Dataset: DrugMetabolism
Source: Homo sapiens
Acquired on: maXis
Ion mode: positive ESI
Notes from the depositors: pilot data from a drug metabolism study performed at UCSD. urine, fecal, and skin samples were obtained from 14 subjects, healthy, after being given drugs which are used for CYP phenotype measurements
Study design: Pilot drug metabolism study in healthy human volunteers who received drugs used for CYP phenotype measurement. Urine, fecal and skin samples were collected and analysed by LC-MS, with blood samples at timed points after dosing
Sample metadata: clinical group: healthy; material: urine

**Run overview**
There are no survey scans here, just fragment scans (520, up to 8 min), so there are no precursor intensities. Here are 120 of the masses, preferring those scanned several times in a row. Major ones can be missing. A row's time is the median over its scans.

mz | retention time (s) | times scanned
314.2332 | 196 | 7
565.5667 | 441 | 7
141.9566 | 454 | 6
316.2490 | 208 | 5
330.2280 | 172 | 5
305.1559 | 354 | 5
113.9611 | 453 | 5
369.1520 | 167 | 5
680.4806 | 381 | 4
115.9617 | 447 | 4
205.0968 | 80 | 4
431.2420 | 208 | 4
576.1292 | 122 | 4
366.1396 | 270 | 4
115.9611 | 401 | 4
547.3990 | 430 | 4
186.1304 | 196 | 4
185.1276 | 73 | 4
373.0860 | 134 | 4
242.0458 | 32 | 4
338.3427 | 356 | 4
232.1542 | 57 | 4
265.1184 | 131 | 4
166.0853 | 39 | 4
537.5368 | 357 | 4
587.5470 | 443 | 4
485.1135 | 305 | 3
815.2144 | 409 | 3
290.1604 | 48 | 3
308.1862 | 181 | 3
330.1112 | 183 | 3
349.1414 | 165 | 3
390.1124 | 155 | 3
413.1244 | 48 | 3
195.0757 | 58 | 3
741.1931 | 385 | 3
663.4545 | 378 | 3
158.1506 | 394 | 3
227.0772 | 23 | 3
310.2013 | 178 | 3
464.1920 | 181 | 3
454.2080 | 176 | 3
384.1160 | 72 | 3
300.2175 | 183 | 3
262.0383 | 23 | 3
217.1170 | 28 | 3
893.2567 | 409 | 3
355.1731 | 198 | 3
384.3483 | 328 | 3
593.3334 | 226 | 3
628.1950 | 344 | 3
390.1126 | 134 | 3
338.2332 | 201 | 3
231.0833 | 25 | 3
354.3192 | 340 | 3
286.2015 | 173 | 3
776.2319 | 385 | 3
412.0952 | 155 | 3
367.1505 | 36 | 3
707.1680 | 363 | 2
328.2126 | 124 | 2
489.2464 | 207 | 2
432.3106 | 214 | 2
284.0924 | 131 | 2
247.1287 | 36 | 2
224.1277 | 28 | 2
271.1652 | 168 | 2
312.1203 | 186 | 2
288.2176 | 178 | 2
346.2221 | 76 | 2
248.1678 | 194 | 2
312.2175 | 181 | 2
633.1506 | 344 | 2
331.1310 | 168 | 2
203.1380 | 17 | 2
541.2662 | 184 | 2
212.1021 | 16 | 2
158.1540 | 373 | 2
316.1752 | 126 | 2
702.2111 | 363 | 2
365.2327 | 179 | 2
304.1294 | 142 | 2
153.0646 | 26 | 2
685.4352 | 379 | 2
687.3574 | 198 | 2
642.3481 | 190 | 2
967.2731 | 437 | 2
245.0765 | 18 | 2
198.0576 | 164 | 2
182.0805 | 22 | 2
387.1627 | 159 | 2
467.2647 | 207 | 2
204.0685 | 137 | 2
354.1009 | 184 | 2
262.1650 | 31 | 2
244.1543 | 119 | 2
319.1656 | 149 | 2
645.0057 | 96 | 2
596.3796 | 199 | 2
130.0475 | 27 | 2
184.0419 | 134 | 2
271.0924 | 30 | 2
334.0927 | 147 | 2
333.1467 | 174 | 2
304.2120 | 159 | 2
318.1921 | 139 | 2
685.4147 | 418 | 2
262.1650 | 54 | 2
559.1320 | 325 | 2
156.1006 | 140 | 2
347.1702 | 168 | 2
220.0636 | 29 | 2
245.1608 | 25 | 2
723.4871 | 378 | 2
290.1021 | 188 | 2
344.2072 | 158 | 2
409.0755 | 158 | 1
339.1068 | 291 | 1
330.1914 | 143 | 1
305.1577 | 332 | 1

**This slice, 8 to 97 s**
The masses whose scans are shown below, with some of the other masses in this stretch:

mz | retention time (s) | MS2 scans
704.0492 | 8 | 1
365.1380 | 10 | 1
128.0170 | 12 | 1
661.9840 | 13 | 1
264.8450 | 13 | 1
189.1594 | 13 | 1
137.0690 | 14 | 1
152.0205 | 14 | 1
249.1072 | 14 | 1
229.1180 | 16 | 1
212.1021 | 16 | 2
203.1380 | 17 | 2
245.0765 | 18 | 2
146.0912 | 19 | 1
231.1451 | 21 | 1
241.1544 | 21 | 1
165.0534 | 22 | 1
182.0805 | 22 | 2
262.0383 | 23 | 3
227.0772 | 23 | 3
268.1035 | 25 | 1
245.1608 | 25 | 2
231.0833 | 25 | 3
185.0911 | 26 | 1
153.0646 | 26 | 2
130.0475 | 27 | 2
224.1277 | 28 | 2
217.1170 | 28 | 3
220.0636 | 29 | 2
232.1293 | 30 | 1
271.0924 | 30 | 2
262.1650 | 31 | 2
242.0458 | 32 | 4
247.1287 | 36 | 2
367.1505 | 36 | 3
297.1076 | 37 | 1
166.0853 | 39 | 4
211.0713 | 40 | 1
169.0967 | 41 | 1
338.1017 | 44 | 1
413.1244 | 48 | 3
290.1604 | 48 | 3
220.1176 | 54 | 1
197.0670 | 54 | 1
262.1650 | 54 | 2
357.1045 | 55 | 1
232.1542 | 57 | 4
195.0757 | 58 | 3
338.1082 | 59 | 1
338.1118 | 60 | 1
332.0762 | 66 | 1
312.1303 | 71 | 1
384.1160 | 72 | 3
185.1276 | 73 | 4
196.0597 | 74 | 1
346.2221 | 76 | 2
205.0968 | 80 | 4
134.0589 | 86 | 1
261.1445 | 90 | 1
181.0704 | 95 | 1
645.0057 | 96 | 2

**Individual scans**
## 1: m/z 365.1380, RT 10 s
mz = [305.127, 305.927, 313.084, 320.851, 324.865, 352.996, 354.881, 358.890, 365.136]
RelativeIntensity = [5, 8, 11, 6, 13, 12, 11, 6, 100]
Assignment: Composition C20H22NaO5+; not identified further. This ion alone may not settle the call.

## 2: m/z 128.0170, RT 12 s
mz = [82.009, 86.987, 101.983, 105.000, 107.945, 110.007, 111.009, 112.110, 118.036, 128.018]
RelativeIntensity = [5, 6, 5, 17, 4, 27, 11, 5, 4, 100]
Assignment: Losses from the precursor: H2O to 110.007.

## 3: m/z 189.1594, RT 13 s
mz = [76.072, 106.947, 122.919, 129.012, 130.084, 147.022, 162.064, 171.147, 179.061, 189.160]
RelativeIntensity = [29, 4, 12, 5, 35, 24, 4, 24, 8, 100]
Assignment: Composition C9H21N2O2+; not identified further. This scan alone may not settle the call.

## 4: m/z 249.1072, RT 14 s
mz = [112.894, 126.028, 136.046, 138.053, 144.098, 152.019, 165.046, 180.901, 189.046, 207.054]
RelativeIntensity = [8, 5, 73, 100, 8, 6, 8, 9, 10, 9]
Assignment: Tentative composition C8H14N6NaO2+. This scan alone may not settle the call.

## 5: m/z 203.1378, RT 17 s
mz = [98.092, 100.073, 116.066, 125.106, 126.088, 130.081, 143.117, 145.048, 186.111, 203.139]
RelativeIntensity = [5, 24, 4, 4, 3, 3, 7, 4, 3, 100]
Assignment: Tentative composition C9H19N2O3+.

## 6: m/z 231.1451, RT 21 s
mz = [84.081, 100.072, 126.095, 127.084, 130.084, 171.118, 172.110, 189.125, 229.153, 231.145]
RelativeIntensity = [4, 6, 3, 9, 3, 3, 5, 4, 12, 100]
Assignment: Tentative composition C9H19N4O3+. The call may need more than this one scan.

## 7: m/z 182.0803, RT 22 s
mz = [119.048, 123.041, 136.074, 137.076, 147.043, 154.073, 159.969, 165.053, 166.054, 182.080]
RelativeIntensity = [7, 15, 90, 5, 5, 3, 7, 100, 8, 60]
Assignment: Tyrosine, C9H11NO3, [M+H]+, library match (level 2). SMILES O=C(O)C(N)Cc1ccc(O)cc1.
Peak formulas, by exact mass:
- 119.048: C8H7O+
- 136.074: C8H10NO+
- 147.043: C9H7O2+
- 165.053: C9H9O3+
- 182.080: C9H12NO3+ precursor

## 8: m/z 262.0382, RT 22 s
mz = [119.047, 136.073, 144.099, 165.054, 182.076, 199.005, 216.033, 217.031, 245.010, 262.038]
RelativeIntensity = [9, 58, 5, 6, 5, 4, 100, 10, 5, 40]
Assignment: Likely tyrosine O-sulfate, NC(Cc1ccc(OS(=O)(=O)O)cc1)C(=O)O (C9H11NO6S, [M+H]+).
Candidates for C9H11NO6S [M+H]+, with the chance of each:
- tyrosine O-sulfate, NC(Cc1ccc(OS(=O)(=O)O)cc1)C(=O)O 0.74
- other 0.26
Peak formulas, by exact mass:
- 119.047: C8H7O+
- 136.073: C8H10NO+ tyrosine immonium
- 165.054: C9H9O3+
- 216.033: C8H10NO4S+
- 245.010: C9H9O6S+
- 262.038: C9H12NO6S+ precursor

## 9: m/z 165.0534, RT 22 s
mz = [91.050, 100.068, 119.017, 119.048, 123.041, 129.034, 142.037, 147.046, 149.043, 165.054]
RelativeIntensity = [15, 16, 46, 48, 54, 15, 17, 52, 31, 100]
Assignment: Elutes with scan 7, and the two masses fit one molecule, C9H11NO3, as [M+H]+ there and [M+H-NH3]+ here. That would make the ion C9H9O3+.

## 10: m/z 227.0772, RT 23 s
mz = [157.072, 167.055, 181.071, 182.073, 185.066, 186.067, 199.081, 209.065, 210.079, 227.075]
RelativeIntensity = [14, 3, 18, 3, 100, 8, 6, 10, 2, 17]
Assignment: Likely 5-Acetylamino-6-formylamino-3-methyluracil, CC(=O)Nc1c(NC=O)[nH]c(=O)n(C)c1=O (C8H10N4O4, [M+H]+). Class: Organonitrogen compounds.
Candidates for C8H10N4O4 [M+H]+, with the chance of each:
- 5-Acetylamino-6-formylamino-3-methyluracil, CC(=O)Nc1c(NC=O)[nH]c(=O)n(C)c1=O 0.79
- other 0.21
Peak formulas, by exact mass:
- 157.072: C5H9N4O2+
- 181.071: C7H9N4O2+
- 185.066: C6H9N4O3+
- 199.081: C7H11N4O3+
- 209.065: C8H9N4O3+
- 227.075: C8H11N4O4+ precursor

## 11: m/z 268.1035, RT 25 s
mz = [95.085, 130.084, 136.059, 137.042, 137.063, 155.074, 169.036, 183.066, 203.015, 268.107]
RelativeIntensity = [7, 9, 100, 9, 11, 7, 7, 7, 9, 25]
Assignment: Likely Adenosine, Nc1ncnc2c1ncn2C1OC(CO)C(O)C1O (C10H13N5O4, [M+H]+).
Candidates for C10H13N5O4 [M+H]+, with the chance of each:
- Adenosine, Nc1ncnc2c1ncn2C1OC(CO)C(O)C1O 0.78
- other 0.22
Peak formulas, by exact mass:
- 95.085: C7H11+
- 136.059: C4H10NO4+

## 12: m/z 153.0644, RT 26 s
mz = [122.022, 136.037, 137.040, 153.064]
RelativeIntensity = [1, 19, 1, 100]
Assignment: Ion C7H9N2O2+, likely [M+H]+ of C7H8N2O2; structure open. This scan alone may not settle the call.
Candidates for C7H8N2O2 [M+H]+, with the chance of each:
- N1-Methyl-4-pyridone-3-carboxamide, Cn1ccc(=O)c(C(N)=O)c1 0.25
- 1,5,6,7-tetrahydrocyclopenta[d]pyrimidine-2,4-dione, O=c1[nH]c2c(c(=O)[nH]1)CCC2 0.03
- other 0.72
Peak formulas, by exact mass:
- 136.037: C7H6NO2+
- 153.064: C7H9N2O2+ precursor

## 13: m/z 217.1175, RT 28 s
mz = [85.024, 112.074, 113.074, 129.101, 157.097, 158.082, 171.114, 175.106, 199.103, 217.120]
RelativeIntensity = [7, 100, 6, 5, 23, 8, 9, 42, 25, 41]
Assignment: Likely 2,5-Bis(acetylamino)pentanoic acid, CC(=O)NCCCC(NC(C)=O)C(=O)O (C9H16N2O4, [M+H]+).
Candidates for C9H16N2O4 [M+H]+, with the chance of each:
- 2,5-Bis(acetylamino)pentanoic acid, CC(=O)NCCCC(NC(C)=O)C(=O)O 0.86
- other 0.14
Peak formulas, by exact mass:
- 112.074: C6H10NO+
- 129.101: C6H13N2O+
- 157.097: C7H13N2O2+
- 158.082: C7H12NO3+
- 171.114: C8H15N2O2+
- 175.106: C7H15N2O3+
- 217.120: C9H17N2O4+ precursor

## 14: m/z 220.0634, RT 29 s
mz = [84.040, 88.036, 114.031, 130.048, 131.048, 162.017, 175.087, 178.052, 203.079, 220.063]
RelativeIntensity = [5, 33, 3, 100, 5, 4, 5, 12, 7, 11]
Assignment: Tentative composition C8H14NO4S+. This ion alone may not settle the call.
Peak formulas, by exact mass:
- 130.048: C5H8NO3+
- 178.052: C6H12NO3S+
- 220.063: C8H14NO4S+ precursor

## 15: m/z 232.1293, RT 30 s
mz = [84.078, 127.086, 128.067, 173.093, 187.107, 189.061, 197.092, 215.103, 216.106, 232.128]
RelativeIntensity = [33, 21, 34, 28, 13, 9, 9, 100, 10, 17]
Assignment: [M+H]+ of C9H17N3O4; best candidate, uncertain: N-acetylhomocitrulline, CC(=O)NC(CCCCNC(N)=O)C(=O)O.
Candidates, with the chance of each:
- N-acetylhomocitrulline, CC(=O)NC(CCCCNC(N)=O)C(=O)O as [M+H]+ 0.54
- N-[4-(2,5-dioxo-1,3-oxazolidin-4-yl)butyl]acetamide, CC(=O)NCCCCC1NC(=O)OC1=O as [M+NH4]+ 0.04
- (5-acetamido-6-amino-6-oxohexyl)carbamic acid, CC(=O)NC(CCCCNC(=O)O)C(N)=O as [M+H]+ 0.03
- other 0.39
Peak formulas, by exact mass:
- 127.086: C6H11N2O+
- 173.093: C7H13N2O3+
- 187.107: C8H15N2O3+
- 197.092: C9H13N2O3+
- 215.103: C9H15N2O4+
- 232.128: C9H18N3O4+ precursor

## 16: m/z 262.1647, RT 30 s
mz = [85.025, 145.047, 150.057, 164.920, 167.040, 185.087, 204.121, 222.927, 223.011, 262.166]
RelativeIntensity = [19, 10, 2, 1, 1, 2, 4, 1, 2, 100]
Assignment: Tentative composition C12H24NO5+. This scan alone may not settle the call.

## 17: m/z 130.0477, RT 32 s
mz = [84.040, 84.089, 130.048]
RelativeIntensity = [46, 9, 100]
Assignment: Tentative composition C3H9NNaO3+. This scan alone may not settle the call.
Peak formulas, by exact mass:
- 84.040: C2H7NNaO+
- 130.048: C3H9NNaO3+ precursor

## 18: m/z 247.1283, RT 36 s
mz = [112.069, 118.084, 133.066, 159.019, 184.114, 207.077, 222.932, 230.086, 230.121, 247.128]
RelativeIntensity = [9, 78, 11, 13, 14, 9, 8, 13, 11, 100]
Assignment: Composition C10H19N2O5+; not identified further. This scan alone may not settle the call.

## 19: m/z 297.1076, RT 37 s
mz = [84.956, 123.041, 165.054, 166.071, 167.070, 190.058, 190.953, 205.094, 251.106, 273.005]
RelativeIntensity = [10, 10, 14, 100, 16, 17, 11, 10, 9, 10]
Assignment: Tentative formulas, best first: C13H17N2O6+, score 0.69. The first would be C13H16N2O6 as [M+H]+. Under C13H17N2O6+: assigned ions: 167.070 C9H11O3+, 166.071 C5H12NO5+, 165.054 C9H9O3+, 123.041 C2H7N2O4+.

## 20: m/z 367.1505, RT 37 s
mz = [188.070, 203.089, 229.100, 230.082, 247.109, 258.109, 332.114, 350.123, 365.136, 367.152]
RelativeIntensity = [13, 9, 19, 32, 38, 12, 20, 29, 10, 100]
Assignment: [M+H]+ of C17H22N2O7; a weak lead is Tryptophan 2-C-mannoside, NC(Cc1c(C2OC(CO)C(O)C(O)C2O)[nH]c2ccccc12)C(=O)O or something close to it.
Candidates for C17H22N2O7 [M+H]+, with the chance of each:
- Tryptophan 2-C-mannoside, NC(Cc1c(C2OC(CO)C(O)C(O)C2O)[nH]c2ccccc12)C(=O)O 0.39
- O=C(O)C1Cc2c([nH]c3ccccc23)C(C(O)C(O)C(O)C(O)CO)N1 0.09
- other 0.52
Peak formulas, by exact mass:
- 188.070: C11H10NO2+
- 203.089: C9H15O5+
- 229.100: C6H17N2O7+
- 247.109: C13H15N2O3+
- 332.114: C17H18NO6+
- 350.123: C17H20NO7+
- 367.152: C17H23N2O7+ precursor

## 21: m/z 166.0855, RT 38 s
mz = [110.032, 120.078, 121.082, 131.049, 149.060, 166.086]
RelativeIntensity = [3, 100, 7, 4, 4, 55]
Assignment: Tentative composition C9H12NO2+. This scan alone may not settle the call.

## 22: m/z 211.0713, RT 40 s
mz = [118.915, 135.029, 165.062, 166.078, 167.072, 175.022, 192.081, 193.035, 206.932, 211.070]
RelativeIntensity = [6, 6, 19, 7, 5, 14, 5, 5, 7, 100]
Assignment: Composition C9H11N2O4+; not identified further. This scan alone may not settle the call.

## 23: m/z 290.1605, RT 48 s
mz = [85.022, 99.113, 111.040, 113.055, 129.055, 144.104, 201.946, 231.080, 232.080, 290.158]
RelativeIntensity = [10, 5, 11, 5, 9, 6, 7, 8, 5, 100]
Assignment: Composition C13H24NO6+; not identified further. This scan alone may not settle the call.

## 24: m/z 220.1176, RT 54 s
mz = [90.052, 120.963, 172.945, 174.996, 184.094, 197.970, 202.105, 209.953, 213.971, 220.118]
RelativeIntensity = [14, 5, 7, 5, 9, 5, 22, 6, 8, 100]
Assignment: Ion C9H18NO5+, likely [M+H]+ of C9H17NO5; structure open.

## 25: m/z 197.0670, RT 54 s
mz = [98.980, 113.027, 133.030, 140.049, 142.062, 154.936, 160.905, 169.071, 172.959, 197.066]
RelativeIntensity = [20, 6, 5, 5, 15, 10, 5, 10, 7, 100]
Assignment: Composition C7H9N4O3+; not identified further. This scan alone may not settle the call.

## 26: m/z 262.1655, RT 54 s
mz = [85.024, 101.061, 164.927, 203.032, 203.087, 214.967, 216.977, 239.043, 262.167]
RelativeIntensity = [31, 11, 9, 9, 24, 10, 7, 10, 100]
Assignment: Tentative composition C12H24NO5+.

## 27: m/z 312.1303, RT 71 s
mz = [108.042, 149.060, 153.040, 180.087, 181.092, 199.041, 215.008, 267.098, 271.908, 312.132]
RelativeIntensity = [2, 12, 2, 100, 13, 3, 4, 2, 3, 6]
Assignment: [M+H]+ of C12H17N5O5; a weak lead is N2,N2-Dimethylguanosine, CN(C)c1nc2c(ncn2C2OC(CO)C(O)C2O)c(=O)[nH]1 or something close to it.
Candidates for C12H17N5O5 [M+H]+, with the chance of each:
- N2,N2-Dimethylguanosine, CN(C)c1nc2c(ncn2C2OC(CO)C(O)C2O)c(=O)[nH]1 0.48
- other 0.52
Peak formulas, by exact mass:
- 149.060: C9H9O2+
- 180.087: C7H10N5O+
- 312.132: C12H18N5O5+ precursor

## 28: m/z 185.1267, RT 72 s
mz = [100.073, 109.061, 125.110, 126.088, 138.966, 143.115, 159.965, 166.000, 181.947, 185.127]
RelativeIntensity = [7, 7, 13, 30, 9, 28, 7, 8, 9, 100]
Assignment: Composition C9H17N2O2+; not identified further. This scan alone may not settle the call.

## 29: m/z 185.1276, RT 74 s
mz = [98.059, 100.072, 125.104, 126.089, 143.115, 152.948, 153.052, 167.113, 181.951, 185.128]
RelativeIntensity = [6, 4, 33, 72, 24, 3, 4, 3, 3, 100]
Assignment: Composition C9H17N2O2+; not identified further. This scan alone may not settle the call. Some main peaks are unassigned, so the spectrum may be mixed.

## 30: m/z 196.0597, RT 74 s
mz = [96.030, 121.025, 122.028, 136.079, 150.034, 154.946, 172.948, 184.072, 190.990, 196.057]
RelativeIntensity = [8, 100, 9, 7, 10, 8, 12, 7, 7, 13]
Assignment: Composition C9H10NO4+; not identified further. This scan alone may not settle the call. Some main peaks are unassigned, so the spectrum may be mixed.

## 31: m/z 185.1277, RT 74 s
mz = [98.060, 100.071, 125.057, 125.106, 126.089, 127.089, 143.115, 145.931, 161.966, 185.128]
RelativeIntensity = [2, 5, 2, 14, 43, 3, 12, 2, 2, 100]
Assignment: Likely N-[3-(2-oxopyrrolidin-1-yl)propyl]acetamide, CC(=O)NCCCN1CCCC1=O (C9H16N2O2, [M+H]+). This scan alone may not settle the call.
Candidates for C9H16N2O2 [M+H]+, with the chance of each:
- N-[3-(2-oxopyrrolidin-1-yl)propyl]acetamide, CC(=O)NCCCN1CCCC1=O 0.72
- other 0.28
Peak formulas, by exact mass:
- 98.060: C5H8NO+
- 125.106: C7H13N2+
- 126.089: C7H12NO+ (piece *CCCN1CCCC1=O)
- 185.128: C9H17N2O2+ precursor

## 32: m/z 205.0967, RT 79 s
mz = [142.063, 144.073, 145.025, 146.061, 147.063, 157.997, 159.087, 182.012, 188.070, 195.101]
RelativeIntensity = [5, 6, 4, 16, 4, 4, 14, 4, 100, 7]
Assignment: Likely Tryptophan, NC(Cc1c[nH]c2ccccc12)C(=O)O (C11H12N2O2, [M+H]+). Class: Indoles and derivatives. This scan alone may not settle the call.
Candidates for C11H12N2O2 [M+H]+, with the chance of each:
- Tryptophan, NC(Cc1c[nH]c2ccccc12)C(=O)O 0.79
- other 0.21
Peak formulas, by exact mass:
- 142.063: C10H8N+
- 146.061: C9H8NO+
- 188.070: C11H10NO2+

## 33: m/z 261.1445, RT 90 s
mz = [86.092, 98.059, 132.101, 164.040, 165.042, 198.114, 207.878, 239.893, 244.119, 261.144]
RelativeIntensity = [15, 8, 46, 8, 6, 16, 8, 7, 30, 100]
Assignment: [M+H]+ of C11H20N2O5; a weak lead is 2-[[(4S)-4-amino-4-carboxybutanoyl]amino]hexanoic acid, CCCCC(NC(=O)CCC(N)C(=O)O)C(=O)O or something close to it.
Peak formulas, by exact mass:
- 98.059: C5H8NO+
- 132.101: C6H14NO2+
- 244.119: C11H18NO5+
- 261.144: C11H21N2O5+ precursor

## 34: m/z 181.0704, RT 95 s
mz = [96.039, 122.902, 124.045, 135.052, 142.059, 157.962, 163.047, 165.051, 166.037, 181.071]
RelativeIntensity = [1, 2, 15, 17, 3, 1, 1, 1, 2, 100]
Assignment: Composition C7H9N4O2+; not identified further. This scan alone may not settle the call.

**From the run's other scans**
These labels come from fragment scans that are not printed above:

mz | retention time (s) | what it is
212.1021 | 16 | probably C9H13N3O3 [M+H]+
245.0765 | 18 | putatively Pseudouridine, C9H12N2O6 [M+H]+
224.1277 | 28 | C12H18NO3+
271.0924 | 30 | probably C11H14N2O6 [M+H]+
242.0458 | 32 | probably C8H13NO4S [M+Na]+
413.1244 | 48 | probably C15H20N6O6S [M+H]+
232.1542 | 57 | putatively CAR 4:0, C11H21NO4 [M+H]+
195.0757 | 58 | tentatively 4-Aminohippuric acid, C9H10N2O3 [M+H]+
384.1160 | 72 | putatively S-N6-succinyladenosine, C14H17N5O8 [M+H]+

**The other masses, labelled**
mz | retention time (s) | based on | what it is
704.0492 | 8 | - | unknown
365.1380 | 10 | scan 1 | probably C20H22NaO5+
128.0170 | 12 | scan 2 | unknown
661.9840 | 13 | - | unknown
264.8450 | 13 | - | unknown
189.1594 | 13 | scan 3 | probably C9H21N2O2+
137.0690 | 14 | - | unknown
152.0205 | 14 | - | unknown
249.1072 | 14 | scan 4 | tentatively C8H14N6NaO2+
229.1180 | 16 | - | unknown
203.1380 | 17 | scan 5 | tentatively C9H19N2O3+
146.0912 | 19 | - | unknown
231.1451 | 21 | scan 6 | tentatively C9H19N4O3+
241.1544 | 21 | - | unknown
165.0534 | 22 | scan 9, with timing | probably [M+H-NH3]+ of the molecule that gives 182.0805 (putatively Tyrosine)
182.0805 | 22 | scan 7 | putatively Tyrosine, C9H11NO3 [M+H]+
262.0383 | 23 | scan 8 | likely tyrosine O-sulfate, C9H11NO6S [M+H]+
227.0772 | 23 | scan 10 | likely 5-Acetylamino-6-formylamino-3-methyluracil, C8H10N4O4 [M+H]+
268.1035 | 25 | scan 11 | likely Adenosine, C10H13N5O4 [M+H]+
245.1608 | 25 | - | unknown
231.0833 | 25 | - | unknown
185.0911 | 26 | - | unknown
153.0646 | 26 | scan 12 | probably C7H8N2O2 [M+H]+
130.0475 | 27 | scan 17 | tentatively C3H9NNaO3+
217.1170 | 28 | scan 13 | likely 2,5-Bis(acetylamino)pentanoic acid, C9H16N2O4 [M+H]+
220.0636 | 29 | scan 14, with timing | probably [M+H]+ of the molecule that gives 242.0458 (C8H13NO4S)
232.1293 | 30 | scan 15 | tentatively N-acetylhomocitrulline, C9H17N3O4 [M+H]+
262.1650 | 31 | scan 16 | tentatively C12H24NO5+
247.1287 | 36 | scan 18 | probably C10H19N2O5+
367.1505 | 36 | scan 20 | tentatively Tryptophan 2-C-mannoside or an isomer, C17H22N2O7 [M+H]+
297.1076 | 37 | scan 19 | unknown
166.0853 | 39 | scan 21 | tentatively C9H12NO2+
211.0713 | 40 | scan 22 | probably C9H11N2O4+
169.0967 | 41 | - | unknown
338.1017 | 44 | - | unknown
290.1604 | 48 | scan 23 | probably C13H24NO6+
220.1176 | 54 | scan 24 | probably C9H17NO5 [M+H]+
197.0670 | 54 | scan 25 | probably C7H9N4O3+
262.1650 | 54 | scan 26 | tentatively C12H24NO5+
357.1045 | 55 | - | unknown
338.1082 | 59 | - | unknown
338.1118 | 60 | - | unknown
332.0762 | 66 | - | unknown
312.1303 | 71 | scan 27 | tentatively N2,N2-Dimethylguanosine or an isomer, C12H17N5O5 [M+H]+
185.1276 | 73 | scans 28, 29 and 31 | likely N-[3-(2-oxopyrrolidin-1-yl)propyl]acetamide, C9H16N2O2 [M+H]+
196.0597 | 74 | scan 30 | probably C9H10NO4+ (the spectrum may be mixed)
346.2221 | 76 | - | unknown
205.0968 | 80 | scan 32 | likely Tryptophan, C11H12N2O2 [M+H]+
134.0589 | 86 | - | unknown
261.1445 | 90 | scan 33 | tentatively 2-[[(4S)-4-amino-4-carboxybutanoyl]amino]hexanoic acid or an isomer, C11H20N2O5 [M+H]+
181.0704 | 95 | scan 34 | probably C7H9N4O2+
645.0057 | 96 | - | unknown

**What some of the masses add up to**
- At 22 s, 2 masses probably come from one molecule, putatively Tyrosine (C9H11NO3): 182.0805 [M+H]+ and 165.0534 [M+H-NH3]+.
- At 32 s, 2 masses probably come from one molecule, C8H13NO4S: 242.0458 [M+Na]+ and 220.0636 [M+H]+.